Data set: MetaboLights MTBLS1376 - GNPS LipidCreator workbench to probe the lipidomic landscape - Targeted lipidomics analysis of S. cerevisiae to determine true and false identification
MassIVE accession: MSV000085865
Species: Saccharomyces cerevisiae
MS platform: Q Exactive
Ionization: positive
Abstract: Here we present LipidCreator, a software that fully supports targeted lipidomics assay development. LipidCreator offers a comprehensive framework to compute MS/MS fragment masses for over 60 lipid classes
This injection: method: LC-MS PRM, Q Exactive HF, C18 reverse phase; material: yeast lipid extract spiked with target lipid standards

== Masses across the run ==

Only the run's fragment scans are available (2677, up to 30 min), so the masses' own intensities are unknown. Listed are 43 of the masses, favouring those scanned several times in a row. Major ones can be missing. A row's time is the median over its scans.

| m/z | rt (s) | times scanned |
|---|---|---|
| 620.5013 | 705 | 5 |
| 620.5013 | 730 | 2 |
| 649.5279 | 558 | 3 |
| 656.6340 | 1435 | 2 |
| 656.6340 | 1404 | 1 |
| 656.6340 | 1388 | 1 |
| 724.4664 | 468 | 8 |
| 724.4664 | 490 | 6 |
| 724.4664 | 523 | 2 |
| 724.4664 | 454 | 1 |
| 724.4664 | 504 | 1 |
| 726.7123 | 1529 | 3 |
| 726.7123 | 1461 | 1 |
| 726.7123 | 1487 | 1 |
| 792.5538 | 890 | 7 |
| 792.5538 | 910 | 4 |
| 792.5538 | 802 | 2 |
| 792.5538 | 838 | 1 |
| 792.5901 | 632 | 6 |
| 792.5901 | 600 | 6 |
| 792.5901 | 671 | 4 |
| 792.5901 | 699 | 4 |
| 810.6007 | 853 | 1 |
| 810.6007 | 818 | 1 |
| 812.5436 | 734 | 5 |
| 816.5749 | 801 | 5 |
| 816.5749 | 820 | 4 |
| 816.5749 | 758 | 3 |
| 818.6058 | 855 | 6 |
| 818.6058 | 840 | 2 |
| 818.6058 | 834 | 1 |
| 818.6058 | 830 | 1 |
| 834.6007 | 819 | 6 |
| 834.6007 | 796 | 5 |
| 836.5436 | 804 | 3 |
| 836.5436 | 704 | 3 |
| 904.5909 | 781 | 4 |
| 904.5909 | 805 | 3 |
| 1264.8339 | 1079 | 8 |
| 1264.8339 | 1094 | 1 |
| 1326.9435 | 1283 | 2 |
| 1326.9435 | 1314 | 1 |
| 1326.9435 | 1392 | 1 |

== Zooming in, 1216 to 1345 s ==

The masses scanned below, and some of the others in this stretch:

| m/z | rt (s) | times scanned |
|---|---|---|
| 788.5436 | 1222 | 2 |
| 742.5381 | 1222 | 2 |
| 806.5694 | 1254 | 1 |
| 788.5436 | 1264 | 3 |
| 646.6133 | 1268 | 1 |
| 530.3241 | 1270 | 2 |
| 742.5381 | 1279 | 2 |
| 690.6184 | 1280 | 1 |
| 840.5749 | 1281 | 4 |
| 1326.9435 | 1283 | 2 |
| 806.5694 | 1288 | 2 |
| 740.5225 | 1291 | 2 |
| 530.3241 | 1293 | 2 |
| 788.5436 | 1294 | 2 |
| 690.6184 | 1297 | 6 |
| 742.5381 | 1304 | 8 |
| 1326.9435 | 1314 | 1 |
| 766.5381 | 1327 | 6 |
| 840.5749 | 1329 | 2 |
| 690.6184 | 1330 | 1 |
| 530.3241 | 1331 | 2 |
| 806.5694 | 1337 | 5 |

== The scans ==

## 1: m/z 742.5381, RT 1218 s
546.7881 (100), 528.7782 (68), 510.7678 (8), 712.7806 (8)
Best ion formula, uncertain: C41H77NO8P+. This spectrum alone may not be enough to confirm it. Some main peaks are unassigned, so the spectrum may be mixed.

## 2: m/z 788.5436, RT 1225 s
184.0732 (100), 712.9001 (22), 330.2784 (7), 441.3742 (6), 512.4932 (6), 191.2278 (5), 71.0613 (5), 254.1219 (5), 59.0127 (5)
Lipid PS 36:2 (C42H78NO10P, [M+H]+); chains and positions are not fixed. Confidence 0.97.
Peaks:
- m/z 441.3742 C30H49O2+
- m/z 184.0732 C5H15NO4P+
- m/z 59.0127 C2H3O2+

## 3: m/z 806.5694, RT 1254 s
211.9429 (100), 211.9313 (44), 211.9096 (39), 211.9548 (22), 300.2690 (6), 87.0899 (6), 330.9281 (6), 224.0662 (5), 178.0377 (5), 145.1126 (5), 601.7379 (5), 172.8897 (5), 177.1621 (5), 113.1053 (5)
Best ion formula, uncertain: C46H81NO8P+. This scan alone may not settle the call. Some main peaks are unassigned, so the spectrum may be mixed.

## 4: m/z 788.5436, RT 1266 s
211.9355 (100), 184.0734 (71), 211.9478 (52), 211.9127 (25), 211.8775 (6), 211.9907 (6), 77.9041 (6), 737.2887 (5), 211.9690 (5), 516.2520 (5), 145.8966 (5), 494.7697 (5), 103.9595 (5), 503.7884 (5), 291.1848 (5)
Likely formula C42H78NO10P ([M+H]+, ion C42H79NO10P+). Confidence 0.78. Class: Glycerophospholipids.
Peaks:
- m/z 184.0734 C5H15NO4P+

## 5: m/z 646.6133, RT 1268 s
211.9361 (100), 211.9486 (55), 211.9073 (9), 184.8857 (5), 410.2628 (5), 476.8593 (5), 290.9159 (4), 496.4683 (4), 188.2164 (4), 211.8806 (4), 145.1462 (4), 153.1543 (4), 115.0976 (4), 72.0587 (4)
Reads as inorganic or metal-containing ion. Confidence 0.80.

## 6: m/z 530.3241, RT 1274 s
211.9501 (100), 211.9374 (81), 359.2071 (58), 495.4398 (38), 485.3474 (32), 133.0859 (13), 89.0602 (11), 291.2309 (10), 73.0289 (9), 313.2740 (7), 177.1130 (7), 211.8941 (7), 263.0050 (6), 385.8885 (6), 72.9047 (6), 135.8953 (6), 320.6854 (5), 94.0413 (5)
Low-mass fragments fit 133.0859 C6H13O3+, 89.0602 C4H9O2+, 73.0289 C3H5O2+. No formula scored well. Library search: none.

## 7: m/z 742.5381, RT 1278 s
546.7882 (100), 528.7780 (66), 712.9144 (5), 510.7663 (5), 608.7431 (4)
Best ion formula, uncertain: C41H77NO8P+. This spectrum alone may not be enough to confirm it. Some main peaks are unassigned, so the spectrum may be mixed.

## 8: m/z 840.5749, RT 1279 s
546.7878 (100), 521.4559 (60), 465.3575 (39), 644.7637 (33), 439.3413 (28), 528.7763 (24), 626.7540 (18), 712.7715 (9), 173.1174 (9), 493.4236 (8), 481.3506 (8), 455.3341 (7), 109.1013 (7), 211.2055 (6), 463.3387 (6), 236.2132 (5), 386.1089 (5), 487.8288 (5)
Low-mass fragments fit 173.1174 C9H17O3+, 109.1013 C8H13+. No formula scored well. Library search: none.

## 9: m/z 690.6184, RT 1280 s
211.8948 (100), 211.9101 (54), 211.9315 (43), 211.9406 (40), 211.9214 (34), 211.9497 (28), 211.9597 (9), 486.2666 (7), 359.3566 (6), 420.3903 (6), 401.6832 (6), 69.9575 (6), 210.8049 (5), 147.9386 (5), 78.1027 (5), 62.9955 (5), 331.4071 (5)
Reads as inorganic or metal-containing ion. Confidence 0.80.

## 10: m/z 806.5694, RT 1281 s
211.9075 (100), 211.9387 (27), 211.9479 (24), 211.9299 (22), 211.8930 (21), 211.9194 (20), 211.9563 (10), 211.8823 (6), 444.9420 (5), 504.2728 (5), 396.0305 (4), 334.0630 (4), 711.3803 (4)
Best ion formula, uncertain: C46H81NO8P+. This scan alone may not settle the call. Some main peaks are unassigned, so the spectrum may be mixed.

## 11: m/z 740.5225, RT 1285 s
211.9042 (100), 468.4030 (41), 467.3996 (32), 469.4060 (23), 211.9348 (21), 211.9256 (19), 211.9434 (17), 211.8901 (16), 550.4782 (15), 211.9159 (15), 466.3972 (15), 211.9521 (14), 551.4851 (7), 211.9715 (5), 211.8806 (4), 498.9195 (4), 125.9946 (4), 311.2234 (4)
Best ion formula, uncertain: C41H75NO8P+. Some main peaks are unassigned, so the spectrum may be mixed.

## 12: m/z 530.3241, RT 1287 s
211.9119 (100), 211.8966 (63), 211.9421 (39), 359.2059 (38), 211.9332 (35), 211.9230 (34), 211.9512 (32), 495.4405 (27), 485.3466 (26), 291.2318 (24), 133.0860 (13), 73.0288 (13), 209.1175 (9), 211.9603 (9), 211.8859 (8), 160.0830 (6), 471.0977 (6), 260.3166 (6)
Low-mass fragments fit 133.0860 C6H13O3+, 73.0288 C3H5O2+. No formula scored well. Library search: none.

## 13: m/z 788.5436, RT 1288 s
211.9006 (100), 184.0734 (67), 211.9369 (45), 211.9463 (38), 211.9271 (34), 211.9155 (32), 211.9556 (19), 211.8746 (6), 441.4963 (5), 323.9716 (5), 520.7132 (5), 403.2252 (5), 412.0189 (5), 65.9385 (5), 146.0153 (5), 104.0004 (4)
Best ion formula, uncertain: C42H79NO10P+. This scan alone may not settle the call. Some main peaks are unassigned, so the spectrum may be mixed.

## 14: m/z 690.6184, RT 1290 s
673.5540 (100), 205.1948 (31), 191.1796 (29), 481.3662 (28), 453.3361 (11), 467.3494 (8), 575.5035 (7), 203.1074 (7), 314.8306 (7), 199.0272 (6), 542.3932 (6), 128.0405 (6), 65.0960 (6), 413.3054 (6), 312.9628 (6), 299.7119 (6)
Reads as inorganic or metal-containing ion. This scan alone may not settle the call. Confidence 0.78.

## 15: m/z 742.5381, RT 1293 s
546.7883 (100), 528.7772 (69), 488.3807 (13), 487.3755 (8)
Best ion formula, uncertain: C41H77NO8P+. This spectrum alone may not be enough to confirm it.

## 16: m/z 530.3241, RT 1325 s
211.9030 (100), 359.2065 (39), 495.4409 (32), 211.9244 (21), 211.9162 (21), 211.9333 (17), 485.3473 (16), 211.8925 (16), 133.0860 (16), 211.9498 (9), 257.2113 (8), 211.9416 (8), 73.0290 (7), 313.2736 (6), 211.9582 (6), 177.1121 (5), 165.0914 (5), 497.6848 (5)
Low-mass fragments fit 165.0914 C10H13O2+, 133.0860 C6H13O3+. Possible markers: 133.0860 (polyethylene glycol unit). No formula scored well. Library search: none.

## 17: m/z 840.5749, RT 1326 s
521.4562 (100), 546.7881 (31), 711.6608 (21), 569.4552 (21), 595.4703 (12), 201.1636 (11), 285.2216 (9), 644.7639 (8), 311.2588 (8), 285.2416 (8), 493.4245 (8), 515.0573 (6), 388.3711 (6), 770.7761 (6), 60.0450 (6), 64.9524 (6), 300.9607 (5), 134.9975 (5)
Best ion formula, uncertain: C46H83NO10P+.
Peaks:
- m/z 595.4703 C32H68O7P+
- m/z 569.4552 C30H66O7P+
- m/z 521.4562 C33H61O4+
- m/z 493.4245 C31H57O4+
- m/z 311.2588 C19H35O3+
- m/z 285.2216 C20H29O+
- m/z 201.1636 C15H21+

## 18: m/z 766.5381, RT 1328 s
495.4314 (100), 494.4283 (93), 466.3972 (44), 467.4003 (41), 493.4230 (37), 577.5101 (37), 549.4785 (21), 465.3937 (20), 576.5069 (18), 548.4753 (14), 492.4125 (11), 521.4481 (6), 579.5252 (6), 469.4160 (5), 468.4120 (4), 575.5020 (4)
Best ion formula, uncertain: C43H77NO8P+.

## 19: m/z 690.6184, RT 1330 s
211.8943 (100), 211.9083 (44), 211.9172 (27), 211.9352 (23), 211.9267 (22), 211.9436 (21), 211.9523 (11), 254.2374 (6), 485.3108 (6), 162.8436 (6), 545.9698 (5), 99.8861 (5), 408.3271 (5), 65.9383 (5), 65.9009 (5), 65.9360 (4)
Reads as inorganic or metal-containing ion. Confidence 0.80.

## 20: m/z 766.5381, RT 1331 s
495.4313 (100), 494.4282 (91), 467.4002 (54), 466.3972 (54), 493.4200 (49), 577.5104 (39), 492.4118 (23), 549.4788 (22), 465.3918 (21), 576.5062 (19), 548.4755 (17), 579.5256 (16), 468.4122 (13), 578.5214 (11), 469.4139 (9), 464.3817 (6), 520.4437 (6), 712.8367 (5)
Best ion formula, uncertain: C43H77NO8P+.

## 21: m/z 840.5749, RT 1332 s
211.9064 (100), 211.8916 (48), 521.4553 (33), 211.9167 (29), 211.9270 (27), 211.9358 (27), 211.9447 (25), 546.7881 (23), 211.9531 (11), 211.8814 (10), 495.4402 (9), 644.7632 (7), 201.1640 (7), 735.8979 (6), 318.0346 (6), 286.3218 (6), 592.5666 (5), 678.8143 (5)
Best ion formula, uncertain: C46H83NO10P+. This scan alone may not settle the call. Some main peaks are unassigned, so the spectrum may be mixed.

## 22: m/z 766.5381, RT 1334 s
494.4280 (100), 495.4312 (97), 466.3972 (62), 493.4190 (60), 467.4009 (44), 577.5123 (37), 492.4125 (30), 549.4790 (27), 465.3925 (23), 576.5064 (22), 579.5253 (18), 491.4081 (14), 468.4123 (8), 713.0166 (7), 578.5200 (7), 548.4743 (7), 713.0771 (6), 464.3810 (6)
Best ion formula, uncertain: C43H77NO8P+.

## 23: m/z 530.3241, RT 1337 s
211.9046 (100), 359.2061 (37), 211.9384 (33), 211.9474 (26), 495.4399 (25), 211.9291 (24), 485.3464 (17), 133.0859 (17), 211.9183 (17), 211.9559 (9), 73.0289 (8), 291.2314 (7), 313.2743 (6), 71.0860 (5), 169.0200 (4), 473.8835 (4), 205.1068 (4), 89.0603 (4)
Low-mass fragments fit 133.0859 C6H13O3+, 73.0289 C3H5O2+. Possible markers: 133.0859 (polyethylene glycol unit). No formula scored well. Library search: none.

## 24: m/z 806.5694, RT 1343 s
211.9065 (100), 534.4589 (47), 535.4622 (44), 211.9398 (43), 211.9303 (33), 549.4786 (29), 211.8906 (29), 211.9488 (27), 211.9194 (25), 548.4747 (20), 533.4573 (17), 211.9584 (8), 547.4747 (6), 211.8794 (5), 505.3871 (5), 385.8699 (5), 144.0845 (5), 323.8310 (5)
Best ion formula, uncertain: C46H81NO8P+. Some main peaks are unassigned, so the spectrum may be mixed.

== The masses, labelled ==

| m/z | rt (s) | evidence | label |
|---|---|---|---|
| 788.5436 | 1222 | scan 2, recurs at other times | PS 36:2, C42H78NO10P [M+H]+ (perhaps background, or a peak's tail) |
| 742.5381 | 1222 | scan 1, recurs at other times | tentatively C41H77NO8P+ (the spectrum may be mixed) (perhaps background, or a peak's tail) |
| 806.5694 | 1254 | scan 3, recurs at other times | tentatively C46H81NO8P+ (the spectrum may be mixed) (perhaps background, or a peak's tail) |
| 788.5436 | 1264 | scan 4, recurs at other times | probably C42H78NO10P [M+H]+ (perhaps background, or a peak's tail) |
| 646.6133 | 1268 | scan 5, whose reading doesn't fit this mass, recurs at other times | unassigned (perhaps background, or a peak's tail) |
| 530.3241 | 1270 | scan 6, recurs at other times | unassigned (perhaps background, or a peak's tail) |
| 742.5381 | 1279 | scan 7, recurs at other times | tentatively C41H77NO8P+ (the spectrum may be mixed) (perhaps background, or a peak's tail) |
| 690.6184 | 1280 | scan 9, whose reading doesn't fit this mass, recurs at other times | unassigned (perhaps background, or a peak's tail) |
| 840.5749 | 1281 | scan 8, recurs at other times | unassigned (perhaps background, or a peak's tail) |
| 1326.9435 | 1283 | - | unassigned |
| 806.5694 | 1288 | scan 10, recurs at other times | tentatively C46H81NO8P+ (the spectrum may be mixed) (perhaps background, or a peak's tail) |
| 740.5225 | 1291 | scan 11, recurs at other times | tentatively C41H75NO8P+ (the spectrum may be mixed) (perhaps background, or a peak's tail) |
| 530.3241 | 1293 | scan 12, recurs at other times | unassigned (perhaps background, or a peak's tail) |
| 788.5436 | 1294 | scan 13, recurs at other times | tentatively C42H79NO10P+ (the spectrum may be mixed) (perhaps background, or a peak's tail) |
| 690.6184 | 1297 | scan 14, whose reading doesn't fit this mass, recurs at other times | unassigned (perhaps background, or a peak's tail) |
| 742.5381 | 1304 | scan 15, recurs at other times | tentatively C41H77NO8P+ (perhaps background, or a peak's tail) |
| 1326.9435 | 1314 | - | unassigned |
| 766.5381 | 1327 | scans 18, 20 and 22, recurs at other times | tentatively C43H77NO8P+ (perhaps background, or a peak's tail) |
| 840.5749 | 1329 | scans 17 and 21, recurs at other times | tentatively C46H83NO10P+ (perhaps background, or a peak's tail) |
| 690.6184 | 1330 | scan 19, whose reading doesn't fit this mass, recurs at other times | unassigned (perhaps background, or a peak's tail) |
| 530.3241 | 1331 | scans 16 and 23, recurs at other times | unassigned (perhaps background, or a peak's tail) |
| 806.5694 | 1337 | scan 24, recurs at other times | tentatively C46H81NO8P+ (the spectrum may be mixed) (perhaps background, or a peak's tail) |